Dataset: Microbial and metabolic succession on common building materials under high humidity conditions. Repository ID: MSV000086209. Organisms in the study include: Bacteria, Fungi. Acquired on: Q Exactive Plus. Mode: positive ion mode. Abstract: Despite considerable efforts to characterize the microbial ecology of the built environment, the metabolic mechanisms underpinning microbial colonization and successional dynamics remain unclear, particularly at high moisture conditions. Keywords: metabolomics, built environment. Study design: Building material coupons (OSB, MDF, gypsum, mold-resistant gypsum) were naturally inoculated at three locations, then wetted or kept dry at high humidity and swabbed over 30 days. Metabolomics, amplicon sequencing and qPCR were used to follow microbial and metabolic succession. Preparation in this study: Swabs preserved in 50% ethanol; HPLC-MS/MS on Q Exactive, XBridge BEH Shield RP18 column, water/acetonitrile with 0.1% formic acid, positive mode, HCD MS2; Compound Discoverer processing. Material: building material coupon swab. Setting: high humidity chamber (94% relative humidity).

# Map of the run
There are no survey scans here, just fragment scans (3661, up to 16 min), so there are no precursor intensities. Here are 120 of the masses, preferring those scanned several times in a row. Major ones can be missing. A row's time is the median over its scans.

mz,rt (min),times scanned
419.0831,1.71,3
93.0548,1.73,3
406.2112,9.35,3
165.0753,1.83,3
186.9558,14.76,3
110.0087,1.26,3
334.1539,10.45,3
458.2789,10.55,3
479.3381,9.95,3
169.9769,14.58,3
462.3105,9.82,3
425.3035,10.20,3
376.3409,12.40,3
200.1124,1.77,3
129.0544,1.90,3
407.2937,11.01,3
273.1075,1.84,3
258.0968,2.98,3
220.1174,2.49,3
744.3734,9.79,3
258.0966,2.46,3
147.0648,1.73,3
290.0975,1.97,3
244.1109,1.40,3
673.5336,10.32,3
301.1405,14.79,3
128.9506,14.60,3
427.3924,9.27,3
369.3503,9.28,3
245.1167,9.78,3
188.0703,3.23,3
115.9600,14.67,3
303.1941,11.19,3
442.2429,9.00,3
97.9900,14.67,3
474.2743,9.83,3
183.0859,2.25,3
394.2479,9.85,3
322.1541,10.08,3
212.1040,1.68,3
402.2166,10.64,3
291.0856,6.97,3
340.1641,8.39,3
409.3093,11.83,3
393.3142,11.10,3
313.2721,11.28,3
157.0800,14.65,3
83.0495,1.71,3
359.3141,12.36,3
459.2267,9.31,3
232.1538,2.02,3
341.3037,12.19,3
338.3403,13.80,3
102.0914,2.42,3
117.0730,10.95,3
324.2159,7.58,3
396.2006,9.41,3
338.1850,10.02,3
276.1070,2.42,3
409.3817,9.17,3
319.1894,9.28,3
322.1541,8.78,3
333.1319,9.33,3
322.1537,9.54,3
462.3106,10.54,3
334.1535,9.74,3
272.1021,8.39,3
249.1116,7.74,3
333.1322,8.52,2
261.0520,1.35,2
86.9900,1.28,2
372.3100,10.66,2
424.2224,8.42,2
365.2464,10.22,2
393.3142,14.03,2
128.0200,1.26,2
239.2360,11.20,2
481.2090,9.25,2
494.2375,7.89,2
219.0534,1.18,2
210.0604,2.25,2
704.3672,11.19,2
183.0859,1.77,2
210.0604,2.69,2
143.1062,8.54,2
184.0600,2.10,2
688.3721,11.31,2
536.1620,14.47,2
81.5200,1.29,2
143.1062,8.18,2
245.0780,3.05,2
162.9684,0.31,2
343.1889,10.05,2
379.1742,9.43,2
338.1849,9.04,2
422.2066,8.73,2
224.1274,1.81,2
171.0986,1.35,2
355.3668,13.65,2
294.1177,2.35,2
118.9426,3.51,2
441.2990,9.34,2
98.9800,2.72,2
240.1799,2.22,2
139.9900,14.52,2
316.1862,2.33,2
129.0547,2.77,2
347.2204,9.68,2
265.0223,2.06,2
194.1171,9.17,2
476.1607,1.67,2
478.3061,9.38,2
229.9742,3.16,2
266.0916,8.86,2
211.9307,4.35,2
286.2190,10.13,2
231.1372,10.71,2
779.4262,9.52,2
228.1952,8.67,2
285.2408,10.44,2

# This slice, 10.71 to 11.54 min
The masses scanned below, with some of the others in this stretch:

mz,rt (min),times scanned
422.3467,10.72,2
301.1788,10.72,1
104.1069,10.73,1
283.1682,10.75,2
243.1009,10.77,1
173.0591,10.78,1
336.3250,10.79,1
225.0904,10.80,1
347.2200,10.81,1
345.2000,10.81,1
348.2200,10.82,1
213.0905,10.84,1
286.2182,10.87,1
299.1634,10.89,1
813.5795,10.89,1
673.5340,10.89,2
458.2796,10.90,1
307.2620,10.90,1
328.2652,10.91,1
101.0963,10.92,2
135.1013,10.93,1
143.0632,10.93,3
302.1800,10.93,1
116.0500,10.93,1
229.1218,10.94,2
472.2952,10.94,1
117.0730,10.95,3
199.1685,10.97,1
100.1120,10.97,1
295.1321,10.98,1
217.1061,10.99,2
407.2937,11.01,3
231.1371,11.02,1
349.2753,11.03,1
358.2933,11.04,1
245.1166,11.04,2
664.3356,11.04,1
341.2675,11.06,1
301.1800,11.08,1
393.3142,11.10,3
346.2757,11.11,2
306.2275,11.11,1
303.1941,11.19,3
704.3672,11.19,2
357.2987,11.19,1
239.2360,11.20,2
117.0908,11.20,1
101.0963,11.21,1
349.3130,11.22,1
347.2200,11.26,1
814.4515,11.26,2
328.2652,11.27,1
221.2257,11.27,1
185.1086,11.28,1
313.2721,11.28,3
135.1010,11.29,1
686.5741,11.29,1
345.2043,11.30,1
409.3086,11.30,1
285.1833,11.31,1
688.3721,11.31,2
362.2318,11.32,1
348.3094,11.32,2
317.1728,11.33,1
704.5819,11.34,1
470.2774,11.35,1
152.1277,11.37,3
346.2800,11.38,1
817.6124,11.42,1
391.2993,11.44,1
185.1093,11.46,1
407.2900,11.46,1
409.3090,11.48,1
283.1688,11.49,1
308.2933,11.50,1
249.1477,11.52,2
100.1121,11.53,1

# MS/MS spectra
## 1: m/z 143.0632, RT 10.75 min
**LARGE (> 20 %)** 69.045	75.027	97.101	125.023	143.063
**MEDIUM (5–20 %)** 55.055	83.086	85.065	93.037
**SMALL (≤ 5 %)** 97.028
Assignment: Ion C6H11N2S+, likely [M+H]+ of C6H10N2S; structure open. This scan alone may not settle the call.
Structure candidates for C6H10N2S [M+H]+, most likely first: 3-imidazol-1-ylpropane-1-thiol, SCCCn1ccnc1, p=0.34 | something else, p=0.66
Assigned peaks: 55.055: C4H7+ (loss of C2H4N2S) | 69.045: C3H5N2+ (loss of C3H6S) | 75.027: C3H7S+ (loss of C3H4N2) | 83.086: C6H11+ (loss of N2S) | 143.063: precursor

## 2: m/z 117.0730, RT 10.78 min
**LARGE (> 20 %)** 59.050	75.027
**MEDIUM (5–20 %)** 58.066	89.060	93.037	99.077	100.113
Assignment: Neutral losses: C3H6 to 75.027. No formula scored well. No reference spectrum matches.

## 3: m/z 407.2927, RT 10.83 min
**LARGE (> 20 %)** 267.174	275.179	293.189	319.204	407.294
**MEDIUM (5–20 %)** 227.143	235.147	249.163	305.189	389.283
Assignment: Ion formula C28H39O2+; adduct and structure open.
Assigned peaks: 227.143: C16H19O+ (loss of C12H20O) | 235.147: C18H19+ (loss of C10H20O2) | 249.163: C19H21+ (loss of C9H18O2) | 267.174: C19H23O+ (loss of C9H16O) | 275.179: C21H23+ (loss of C7H16O2) | 293.189: C21H25O+ (loss of C7H14O) | 305.189: C22H25O+ (loss of C6H14O) | 319.204: C23H27O+ (loss of C5H12O) | 389.283: C28H37O+ (loss of H2O) | 407.294: precursor

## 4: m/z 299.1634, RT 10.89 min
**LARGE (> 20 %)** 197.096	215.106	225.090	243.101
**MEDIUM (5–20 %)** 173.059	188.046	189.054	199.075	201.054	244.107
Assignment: Ion formula C19H23O3+; adduct and structure open.
Structure candidates for C19H22O3 [M+H]+, most likely first: Auroglaucin, CC=CC=CC=Cc1c(O)cc(CC=C(C)C)c(O)c1C=O, p=0.33 | CCCC=C1OC1=Cc1ccc(CC=C(C)C)c(O)c1C=O, p=0.04 | something else, p=0.63
Assigned peaks: 173.059: C11H9O2+ (loss of C8H14O) | 189.054: C11H9O3+ (loss of C8H14) | 197.096: C14H13O+ (loss of C5H10O2) | 199.075: C13H11O2+ (loss of C6H12O) | 201.054: C12H9O3+ (loss of C7H14) | 215.106: C14H15O2+ (loss of C5H8O) | 225.090: C15H13O2+ (loss of C4H10O) | 243.101: C15H15O3+ (loss of C4H8)

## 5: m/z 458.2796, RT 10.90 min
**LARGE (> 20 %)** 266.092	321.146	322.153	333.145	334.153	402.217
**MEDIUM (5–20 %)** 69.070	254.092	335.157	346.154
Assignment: Ion C29H36N3O2+, likely [M+H]+ of C29H35N3O2; structure open. Likely class: Indoles and derivatives.
Structure candidates for C29H35N3O2 [M+H]+, most likely first: C=CC(C)(C)c1[nH]c2c(CC=C(C)C)cc(CC=C(C)C)cc2c1C=c1nc(O)c(=C)[nH]c1=O, p=0.09 | C=CC(C)(C)c1[nH]c2ccc(CC=C(C)C)c(CC=C(C)C)c2c1C=c1nc(O)c(=C)[nH]c1=O, p=0.03 | something else, p=0.88
Assigned peaks: 69.070: C5H9+ | 254.092: C14H12N3O2+ | 266.092: C15H12N3O2+ (loss of C14H24) | 321.146: C19H19N3O2+• | 346.154: C21H20N3O2+ (loss of C8H16) | 402.217: C25H28N3O2+ (loss of C4H8)

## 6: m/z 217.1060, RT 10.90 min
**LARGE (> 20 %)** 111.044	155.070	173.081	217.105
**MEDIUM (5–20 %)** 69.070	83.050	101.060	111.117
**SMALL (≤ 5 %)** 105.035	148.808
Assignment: Candidate ion formulas, none certain: C10H17O5+ 0.89. The first would be C10H16O5 as [M+H]+. Under C10H17O5+: peaks explained: 173.081 C8H13O4+, 155.070 C8H11O3+, 111.117 C8H15+, 111.044 C6H7O2+, 101.060 C5H9O2+, 83.050 C5H7O+, 69.070 C5H9+. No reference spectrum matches.

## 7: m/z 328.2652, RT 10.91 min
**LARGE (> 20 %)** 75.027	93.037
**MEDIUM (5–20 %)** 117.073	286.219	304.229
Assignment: Neutral losses: C3H6 to 286.219. Candidate ion formulas, none certain: C19H38NOS+ 0.29. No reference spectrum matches.

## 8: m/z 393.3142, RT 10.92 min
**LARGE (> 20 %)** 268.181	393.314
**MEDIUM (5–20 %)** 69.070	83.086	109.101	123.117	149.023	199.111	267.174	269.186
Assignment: Ion formula C28H41O+; adduct and structure open.
Assigned peaks: 69.070: C5H9+ | 83.086: C6H11+ | 109.101: C8H13+ | 123.117: C9H15+ | 199.111: C14H15O+ (loss of C14H26) | 267.174: C19H23O+ (loss of C9H18) | 268.181: C19H24O+• | 393.314: precursor

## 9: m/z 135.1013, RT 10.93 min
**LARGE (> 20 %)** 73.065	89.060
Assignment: [M+H]+ of C6H14O3, probably 2-(2-Ethoxyethoxy)ethanol, CCOCCOCCO. Likely class: Organooxygen compounds.
Structure candidates for C6H14O3 [M+H]+, most likely first: 2-(2-Ethoxyethoxy)ethanol, CCOCCOCCO, p=0.80 | something else, p=0.20
Assigned peaks: 73.065: C4H9O+ (piece *CCOCC) | 89.060: C4H9O2+ (loss of C2H6O)

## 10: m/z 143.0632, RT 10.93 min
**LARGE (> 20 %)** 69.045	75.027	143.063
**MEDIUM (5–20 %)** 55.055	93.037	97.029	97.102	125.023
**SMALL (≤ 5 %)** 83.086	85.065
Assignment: Ion C6H11N2S+, likely [M+H]+ of C6H10N2S; structure open. This scan alone may not settle the call.
Structure candidates for C6H10N2S [M+H]+, most likely first: 3-imidazol-1-ylpropane-1-thiol, SCCCn1ccnc1, p=0.17 | something else, p=0.83
Assigned peaks: 55.055: C4H7+ (loss of C2H4N2S) | 69.045: C3H5N2+ (loss of C3H6S) | 75.027: C3H7S+ (loss of C3H4N2) | 83.086: C6H11+ (loss of N2S) | 143.063: precursor

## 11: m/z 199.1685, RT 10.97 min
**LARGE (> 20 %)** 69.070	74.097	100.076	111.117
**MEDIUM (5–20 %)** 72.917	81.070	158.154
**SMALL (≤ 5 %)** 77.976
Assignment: Ion C12H23O2+, likely [M+H]+ of C12H22O2; structure open.

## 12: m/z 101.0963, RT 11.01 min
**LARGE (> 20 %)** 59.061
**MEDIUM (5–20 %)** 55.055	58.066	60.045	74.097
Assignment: Ion formula probably C6H13O+. This scan alone may not settle the call. Some main peaks are unassigned, so the spectrum may be mixed.

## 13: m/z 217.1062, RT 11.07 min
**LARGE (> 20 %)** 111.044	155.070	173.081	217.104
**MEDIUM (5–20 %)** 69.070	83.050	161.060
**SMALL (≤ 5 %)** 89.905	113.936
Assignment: Candidate ion formulas, none certain: C10H17O5+ 0.89. The first would be C10H16O5 as [M+H]+. Under C10H17O5+: fragments: 173.081 C8H13O4+, 155.070 C8H11O3+, 111.044 C6H7O2+, 83.050 C5H7O+, 69.070 C5H9+. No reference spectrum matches.

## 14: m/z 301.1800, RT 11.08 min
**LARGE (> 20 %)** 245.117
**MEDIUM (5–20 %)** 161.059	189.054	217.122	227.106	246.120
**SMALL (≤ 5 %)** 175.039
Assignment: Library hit: CCCC=CC=Cc1c(O)cc(C=CC(C)C)c(O)c1C=O; C19H24O3; [M+H]+. A positional isomer or stereoisomer could give the same spectrum.
Assigned peaks: 161.059: C10H9O2+ (loss of C9H16O) | 175.039: C10H7O3+ (loss of C9H18) | 189.054: C11H9O3+ (loss of C8H16) | 217.122: C14H17O2+ (loss of C5H8O) | 227.106: C15H15O2+ (loss of C4H10O) | 245.117: C15H17O3+ (loss of C4H8)

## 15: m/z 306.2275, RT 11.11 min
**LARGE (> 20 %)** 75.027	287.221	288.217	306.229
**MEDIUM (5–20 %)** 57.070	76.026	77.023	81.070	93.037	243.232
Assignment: Neutral losses: H2O to 288.217. Small ions: 81.070 C6H9+, 77.023 C2H5O3+, 57.070 C4H9+. No formula scored well. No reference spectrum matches.

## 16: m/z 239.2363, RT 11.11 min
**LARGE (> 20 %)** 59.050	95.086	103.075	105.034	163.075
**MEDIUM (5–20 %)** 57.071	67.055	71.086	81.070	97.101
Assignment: Ion formula C16H31O+; adduct and structure open.

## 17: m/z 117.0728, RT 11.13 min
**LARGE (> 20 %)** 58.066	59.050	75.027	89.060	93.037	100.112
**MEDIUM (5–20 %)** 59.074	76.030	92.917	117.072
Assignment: Ion formula C6H13S+; adduct and structure open. This scan alone may not settle the call. Some main peaks are unassigned, so the spectrum may be mixed.

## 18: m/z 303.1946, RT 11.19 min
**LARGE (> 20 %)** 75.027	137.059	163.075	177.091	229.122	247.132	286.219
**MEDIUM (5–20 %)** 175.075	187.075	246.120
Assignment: [M+H]+ of C19H26O3; a weak lead is CCCC=CC=Cc1c(O)cc(CCC(C)C)c(O)c1C=O or something close to it.
Structure candidates for C19H26O3 [M+H]+, most likely first: CCCC=CC=Cc1c(O)cc(CCC(C)C)c(O)c1C=O, p=0.41 | something else, p=0.59
Assigned peaks: 137.059: C8H9O2+ (loss of C11H18O) | 163.075: C10H11O2+ (loss of C9H16O) | 175.075: C11H11O2+ (loss of C8H16O) | 177.091: C11H13O2+ (loss of C8H14O) | 187.075: C12H11O2+ (loss of C7H16O) | 229.122: C15H17O2+ (loss of C4H10O) | 247.132: C15H19O3+ (loss of C4H8)

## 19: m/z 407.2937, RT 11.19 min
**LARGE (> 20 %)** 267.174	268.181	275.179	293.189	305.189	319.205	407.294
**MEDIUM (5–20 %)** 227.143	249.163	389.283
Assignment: Ion formula C28H39O2+; adduct and structure open. Likely class: Steroids and steroid derivatives.
Assigned peaks: 227.143: C16H19O+ (loss of C12H20O) | 249.163: C19H21+ (loss of C9H18O2) | 267.174: C19H23O+ (loss of C9H16O) | 268.181: C19H24O+• | 275.179: C21H23+ (loss of C7H16O2) | 293.189: C21H25O+ (loss of C7H14O) | 305.189: C22H25O+ (loss of C6H14O) | 319.205: C23H27O+ (loss of C5H12O) | 389.283: C28H37O+ (loss of H2O) | 407.294: precursor

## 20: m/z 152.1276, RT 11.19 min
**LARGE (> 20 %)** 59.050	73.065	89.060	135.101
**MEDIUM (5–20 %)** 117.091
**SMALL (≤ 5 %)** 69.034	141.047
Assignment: [M+NH4]+ of C6H14O3, probably 2-(2-Ethoxyethoxy)ethanol, CCOCCOCCO. Likely class: Organooxygen compounds.
Structure candidates for C6H14O3 [M+NH4]+, most likely first: 2-(2-Ethoxyethoxy)ethanol, CCOCCOCCO, p=0.81 | something else, p=0.19
Assigned peaks: 59.050: C3H7O+ | 69.034: C4H5O+ | 73.065: C4H9O+ (piece *CCOCC) | 89.060: C4H9O2+ | 117.091: C6H13O2+ (loss of H2O + NH3) | 135.101: C6H15O3+ (loss of NH3)

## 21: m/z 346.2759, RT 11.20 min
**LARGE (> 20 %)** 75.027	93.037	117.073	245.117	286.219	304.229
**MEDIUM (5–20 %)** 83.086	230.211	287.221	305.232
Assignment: Neutral losses: C3H6 to 304.229. Small ions: 83.086 C6H11+. Candidate ion formulas, none certain: C19H40NO2S+ 0.13. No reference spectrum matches.

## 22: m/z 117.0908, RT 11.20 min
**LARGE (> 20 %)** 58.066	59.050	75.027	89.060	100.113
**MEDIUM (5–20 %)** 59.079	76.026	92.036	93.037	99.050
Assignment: Ion formula probably C6H13O2+. Possibly formed in the source. Some main peaks are unassigned, so the spectrum may be mixed.

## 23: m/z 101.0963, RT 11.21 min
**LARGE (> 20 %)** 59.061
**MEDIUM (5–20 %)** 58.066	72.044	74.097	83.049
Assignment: Ion formula probably C6H13O+. This scan alone may not settle the call. Some main peaks are unassigned, so the spectrum may be mixed.

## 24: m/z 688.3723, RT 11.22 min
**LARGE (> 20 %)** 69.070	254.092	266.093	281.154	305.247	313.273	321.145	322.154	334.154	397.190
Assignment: [M+H]+ of C43H49N3O5; a weak lead is C=CC(C)(C)c1[nH]c2cc(CC=C(C)C)ccc2c1C=C1NC(=O)C2(CC(C=Cc3c(O)cc(CC=C(C)C)c(O)c3C=O)C=CC2C)NC1=O or something close to it. Likely class: Prenol lipids.
Structure candidates for C43H49N3O5 [M+H]+, most likely first: C=CC(C)(C)c1[nH]c2cc(CC=C(C)C)ccc2c1C=C1NC(=O)C2(CC(C=Cc3c(O)cc(CC=C(C)C)c(O)c3C=O)C=CC2C)NC1=O, p=0.21 | Cryptoechinuline B, C=CC(C)(C)c1[nH]c2cc(CC=C(C)C)ccc2c1C=C1NC(=O)C2(CC(C)C=CC2C=Cc2c(O)cc(CC=C(C)C)c(O)c2C=O)NC1=O, p=0.16 | something else, p=0.63
Assigned peaks: 69.070: C5H9+ | 254.092: C14H12N3O2+ | 266.093: C15H12N3O2+ | 281.154: C19H21O2+ | 305.247: C20H33O2+ | 313.273: C19H37O3+ | 321.145: C16H21N2O5+ | 322.154: C19H20N3O2+ | 334.154: C20H20N3O2+ | 397.190: C26H25N2O2+

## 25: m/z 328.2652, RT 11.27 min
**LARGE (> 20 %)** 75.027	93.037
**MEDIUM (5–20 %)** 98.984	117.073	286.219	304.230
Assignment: Neutral losses: C3H6 to 286.219. Candidate ion formulas, none certain: C19H38NOS+ 0.26. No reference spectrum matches.

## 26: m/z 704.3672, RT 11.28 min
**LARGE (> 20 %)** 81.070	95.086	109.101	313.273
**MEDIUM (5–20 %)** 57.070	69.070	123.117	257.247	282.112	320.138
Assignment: Ion C43H50N3O6+, likely [M+H]+ of C43H49N3O6; structure open. This scan alone may not settle the call.
Assigned peaks: 57.070: C4H9+ | 69.070: C5H9+ | 81.070: C6H9+ | 95.086: C7H11+ | 109.101: C8H13+ | 123.117: C9H15+ | 257.247: C16H33O2+ | 282.112: C17H16NO3+ | 313.273: C19H37O3+ | 320.138: C19H18N3O2+

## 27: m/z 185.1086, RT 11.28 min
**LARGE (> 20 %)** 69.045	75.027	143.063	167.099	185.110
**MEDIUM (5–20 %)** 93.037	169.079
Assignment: Neutral losses: H2O to 167.099, C3H6 to 143.063. No formula scored well. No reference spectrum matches.

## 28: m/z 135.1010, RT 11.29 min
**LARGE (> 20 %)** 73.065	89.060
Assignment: [M+H]+ of C6H14O3, probably 2-(2-Ethoxyethoxy)ethanol, CCOCCOCCO. Likely class: Organooxygen compounds.
Structure candidates for C6H14O3 [M+H]+, most likely first: 2-(2-Ethoxyethoxy)ethanol, CCOCCOCCO, p=0.80 | something else, p=0.20
Assigned peaks: 73.065: C4H9O+ (piece *CCOCC) | 89.060: C4H9O2+ (loss of C2H6O)

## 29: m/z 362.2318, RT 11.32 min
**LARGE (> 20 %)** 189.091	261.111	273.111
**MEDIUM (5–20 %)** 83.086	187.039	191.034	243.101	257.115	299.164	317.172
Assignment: Ion formula probably C21H32NO4+.
Assigned peaks: 83.086: C6H11+ | 187.039: C11H7O3+ | 189.091: C12H13O2+ (loss of C9H19NO2) | 191.034: C10H7O4+ (loss of C11H25N) | 261.111: C15H17O4+ (loss of C6H15N) | 299.164: C19H23O3+

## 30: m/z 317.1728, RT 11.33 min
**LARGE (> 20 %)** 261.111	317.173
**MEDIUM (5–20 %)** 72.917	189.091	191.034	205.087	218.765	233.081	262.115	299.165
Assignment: Neutral losses: C4H8 to 261.111. Candidate ion formulas, none certain: C19H25O4+ 0.87. The first would be C19H24O4 as [M+H]+. Under C19H25O4+: peaks explained: 299.165 C19H23O3+, 261.111 C15H17O4+, 233.081 C13H13O4+, 191.034 C10H7O4+, 189.091 C12H13O2+. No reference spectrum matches.

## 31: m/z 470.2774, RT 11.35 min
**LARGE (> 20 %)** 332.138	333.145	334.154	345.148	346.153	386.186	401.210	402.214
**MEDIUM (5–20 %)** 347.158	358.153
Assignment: Ion formula probably C30H36N3O2+.
Assigned peaks: 332.138: C20H18N3O2+ (loss of C10H18) | 334.154: C20H20N3O2+ (loss of C10H16) | 345.148: C21H19N3O2+• | 386.186: C24H24N3O2+ (loss of C6H12) | 401.210: C25H27N3O2+•

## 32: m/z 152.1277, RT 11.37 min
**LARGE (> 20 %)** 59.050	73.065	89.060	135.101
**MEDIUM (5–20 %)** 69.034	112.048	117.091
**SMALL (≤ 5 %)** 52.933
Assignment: [M+NH4]+ of C6H14O3, probably 2-(2-Ethoxyethoxy)ethanol, CCOCCOCCO. Likely class: Organooxygen compounds.
Structure candidates for C6H14O3 [M+NH4]+, most likely first: 2-(2-Ethoxyethoxy)ethanol, CCOCCOCCO, p=0.81 | something else, p=0.19
Assigned peaks: 59.050: C3H7O+ | 69.034: C4H5O+ | 73.065: C4H9O+ (piece *CCOCC) | 89.060: C4H9O2+ | 117.091: C6H13O2+ (loss of H2O + NH3) | 135.101: C6H15O3+ (loss of NH3)

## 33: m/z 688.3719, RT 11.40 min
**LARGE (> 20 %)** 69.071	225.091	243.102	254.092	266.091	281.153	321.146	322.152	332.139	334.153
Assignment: [M+H]+ of C43H49N3O5; a weak lead is C=CC(C)(C)c1[nH]c2cc(CC=C(C)C)ccc2c1C=C1NC(=O)C2(CC(C=Cc3c(O)cc(CC=C(C)C)c(O)c3C=O)C=CC2C)NC1=O or something close to it. Likely class: Prenol lipids.
Structure candidates for C43H49N3O5 [M+H]+, most likely first: C=CC(C)(C)c1[nH]c2cc(CC=C(C)C)ccc2c1C=C1NC(=O)C2(CC(C=Cc3c(O)cc(CC=C(C)C)c(O)c3C=O)C=CC2C)NC1=O, p=0.21 | Cryptoechinuline B, C=CC(C)(C)c1[nH]c2cc(CC=C(C)C)ccc2c1C=C1NC(=O)C2(CC(C)C=CC2C=Cc2c(O)cc(CC=C(C)C)c(O)c2C=O)NC1=O, p=0.16 | something else, p=0.63
Assigned peaks: 69.071: C5H9+ | 225.091: C15H13O2+ | 243.102: C15H15O3+ | 254.092: C14H12N3O2+ | 266.091: C15H12N3O2+ | 281.153: C19H21O2+ | 321.146: C16H21N2O5+ | 322.152: C16H22N2O5+• | 332.139: C20H18N3O2+ | 334.153: C17H22N2O5+•

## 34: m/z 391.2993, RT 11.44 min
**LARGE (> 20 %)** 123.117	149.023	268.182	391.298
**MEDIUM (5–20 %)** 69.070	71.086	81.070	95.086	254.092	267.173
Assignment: Ion formula probably C28H39O+. This ion alone may not settle the call.
Assigned peaks: 69.070: C5H9+ | 71.086: C5H11+ | 81.070: C6H9+ | 95.086: C7H11+ | 123.117: C9H15+ | 267.173: C19H23O+ (loss of C9H16) | 268.182: C19H24O+• | 391.298: precursor

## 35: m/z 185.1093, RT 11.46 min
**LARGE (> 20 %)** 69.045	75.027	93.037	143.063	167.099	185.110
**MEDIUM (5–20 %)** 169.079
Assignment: Neutral losses: H2O to 167.099, C3H6 to 143.063. Small ions: 69.045 C3H5N2+. No formula scored well. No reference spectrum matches.

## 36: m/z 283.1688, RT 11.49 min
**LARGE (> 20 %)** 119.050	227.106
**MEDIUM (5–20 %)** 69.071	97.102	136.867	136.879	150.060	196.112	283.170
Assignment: Ion C19H23O2+, likely [M+H]+ of C19H22O2; structure open.
Assigned peaks: 69.071: C5H9+ | 97.102: C7H13+ (loss of C12H10O2) | 119.050: C8H7O+ (loss of C11H16O) | 227.106: C15H15O2+ (loss of C4H8) | 283.170: precursor

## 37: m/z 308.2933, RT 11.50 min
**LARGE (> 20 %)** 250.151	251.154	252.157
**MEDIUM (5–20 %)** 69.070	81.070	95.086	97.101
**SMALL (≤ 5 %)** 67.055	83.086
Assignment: Ion formula probably C20H38NO+. Some main peaks are unassigned, so the spectrum may be mixed.

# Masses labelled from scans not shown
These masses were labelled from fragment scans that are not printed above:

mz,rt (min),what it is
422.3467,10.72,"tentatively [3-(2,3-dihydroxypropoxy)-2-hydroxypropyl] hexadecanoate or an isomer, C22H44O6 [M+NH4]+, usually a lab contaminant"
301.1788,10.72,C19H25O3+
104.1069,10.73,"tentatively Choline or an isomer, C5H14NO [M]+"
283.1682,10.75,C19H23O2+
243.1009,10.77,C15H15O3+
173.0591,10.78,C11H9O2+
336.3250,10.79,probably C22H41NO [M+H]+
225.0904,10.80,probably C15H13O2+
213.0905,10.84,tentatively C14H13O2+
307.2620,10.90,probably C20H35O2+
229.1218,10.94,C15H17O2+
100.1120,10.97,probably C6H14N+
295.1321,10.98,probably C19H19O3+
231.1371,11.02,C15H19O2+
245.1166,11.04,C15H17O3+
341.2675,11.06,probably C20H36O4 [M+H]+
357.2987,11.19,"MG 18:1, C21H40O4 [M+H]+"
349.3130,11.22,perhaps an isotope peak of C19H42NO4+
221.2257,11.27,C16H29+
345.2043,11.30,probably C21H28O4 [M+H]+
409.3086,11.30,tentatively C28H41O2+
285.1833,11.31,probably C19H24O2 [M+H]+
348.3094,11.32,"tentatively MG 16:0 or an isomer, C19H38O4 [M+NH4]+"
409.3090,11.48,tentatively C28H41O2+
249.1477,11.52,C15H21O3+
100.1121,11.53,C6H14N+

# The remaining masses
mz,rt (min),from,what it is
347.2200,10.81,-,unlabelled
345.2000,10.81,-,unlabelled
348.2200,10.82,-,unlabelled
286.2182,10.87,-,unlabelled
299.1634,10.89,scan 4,C19H23O3+
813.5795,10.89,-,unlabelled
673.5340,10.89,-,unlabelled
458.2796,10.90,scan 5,probably C29H35N3O2 [M+H]+
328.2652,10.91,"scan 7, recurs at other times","unlabelled (perhaps background, or a peak's tail)"
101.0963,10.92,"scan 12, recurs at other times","tentatively C6H13O+ (the spectrum may be mixed) (perhaps background, or a peak's tail)"
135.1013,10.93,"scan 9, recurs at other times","likely 2-(2-Ethoxyethoxy)ethanol, C6H14O3 [M+H]+, usually a lab contaminant (perhaps background, or a peak's tail)"
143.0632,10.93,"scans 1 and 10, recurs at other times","probably C6H10N2S [M+H]+ (perhaps background, or a peak's tail)"
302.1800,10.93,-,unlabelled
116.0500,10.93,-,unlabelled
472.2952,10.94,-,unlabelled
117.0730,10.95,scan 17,probably C6H13S+ (the spectrum may be mixed)
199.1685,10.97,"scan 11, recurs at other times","probably C12H22O2 [M+H]+ (perhaps background, or a peak's tail)"
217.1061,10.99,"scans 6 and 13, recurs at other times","unlabelled (perhaps background, or a peak's tail)"
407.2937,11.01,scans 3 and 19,C28H39O2+
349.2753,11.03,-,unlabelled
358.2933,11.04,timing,probably [M+NH4]+ of the molecule that gives 341.2675 (C20H36O4)
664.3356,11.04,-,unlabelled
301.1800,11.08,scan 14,"putatively CCCC=CC=Cc1c(O)cc(C=CC(C)C)c(O)c1C=O, C19H24O3 [M+H]+"
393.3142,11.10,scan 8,C28H41O+
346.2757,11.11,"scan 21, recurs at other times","unlabelled (perhaps background, or a peak's tail)"
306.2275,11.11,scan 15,unlabelled
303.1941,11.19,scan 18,"tentatively CCCC=CC=Cc1c(O)cc(CCC(C)C)c(O)c1C=O or an isomer, C19H26O3 [M+H]+"
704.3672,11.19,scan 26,probably C43H49N3O6 [M+H]+
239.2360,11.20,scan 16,probably C16H31O+
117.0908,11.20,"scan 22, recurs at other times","tentatively C6H13O2+ (the spectrum may be mixed) (perhaps background, or a peak's tail)"
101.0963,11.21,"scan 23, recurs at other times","tentatively C6H13O+ (the spectrum may be mixed) (perhaps background, or a peak's tail)"
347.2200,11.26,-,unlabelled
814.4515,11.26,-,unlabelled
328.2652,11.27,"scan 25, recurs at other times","unlabelled (perhaps background, or a peak's tail)"
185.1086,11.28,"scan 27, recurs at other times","unlabelled (perhaps background, or a peak's tail)"
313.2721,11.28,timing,probably [M+H-H2O]+ of the molecule that gives 348.3094 (tentatively MG 16:0 or an isomer)
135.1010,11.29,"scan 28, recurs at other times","likely 2-(2-Ethoxyethoxy)ethanol, C6H14O3 [M+H]+, usually a lab contaminant (perhaps background, or a peak's tail)"
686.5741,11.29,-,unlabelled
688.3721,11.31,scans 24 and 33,"tentatively C=CC(C)(C)c1[nH]c2cc(CC=C(C)C)ccc2c1C=C1NC(=O)C2(CC(C=Cc3c(O)cc(CC=C(C)C)c(O)c3C=O)C=CC2C)NC1=O or an isomer, C43H49N3O5 [M+H]+"
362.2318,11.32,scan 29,tentatively C21H32NO4+
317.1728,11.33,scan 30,unlabelled
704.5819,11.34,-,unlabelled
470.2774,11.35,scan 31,tentatively C30H36N3O2+
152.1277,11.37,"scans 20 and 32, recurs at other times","likely 2-(2-Ethoxyethoxy)ethanol, C6H14O3 [M+NH4]+, usually a lab contaminant (perhaps background, or a peak's tail)"
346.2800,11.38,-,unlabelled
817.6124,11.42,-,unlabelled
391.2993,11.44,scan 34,tentatively C28H39O+
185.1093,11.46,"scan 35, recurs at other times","unlabelled (perhaps background, or a peak's tail)"
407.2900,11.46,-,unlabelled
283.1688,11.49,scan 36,probably C19H22O2 [M+H]+
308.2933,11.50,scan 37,tentatively C20H38NO+ (the spectrum may be mixed)

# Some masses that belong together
- At 11.06 min, 2 masses probably come from one molecule, C20H36O4: 341.2675 [M+H]+ and 358.2933 [M+NH4]+.
- At 11.32 min, 2 masses probably come from one molecule, tentatively MG 16:0 or an isomer (C19H38O4): 348.3094 [M+NH4]+ and 313.2721 [M+H-H2O]+.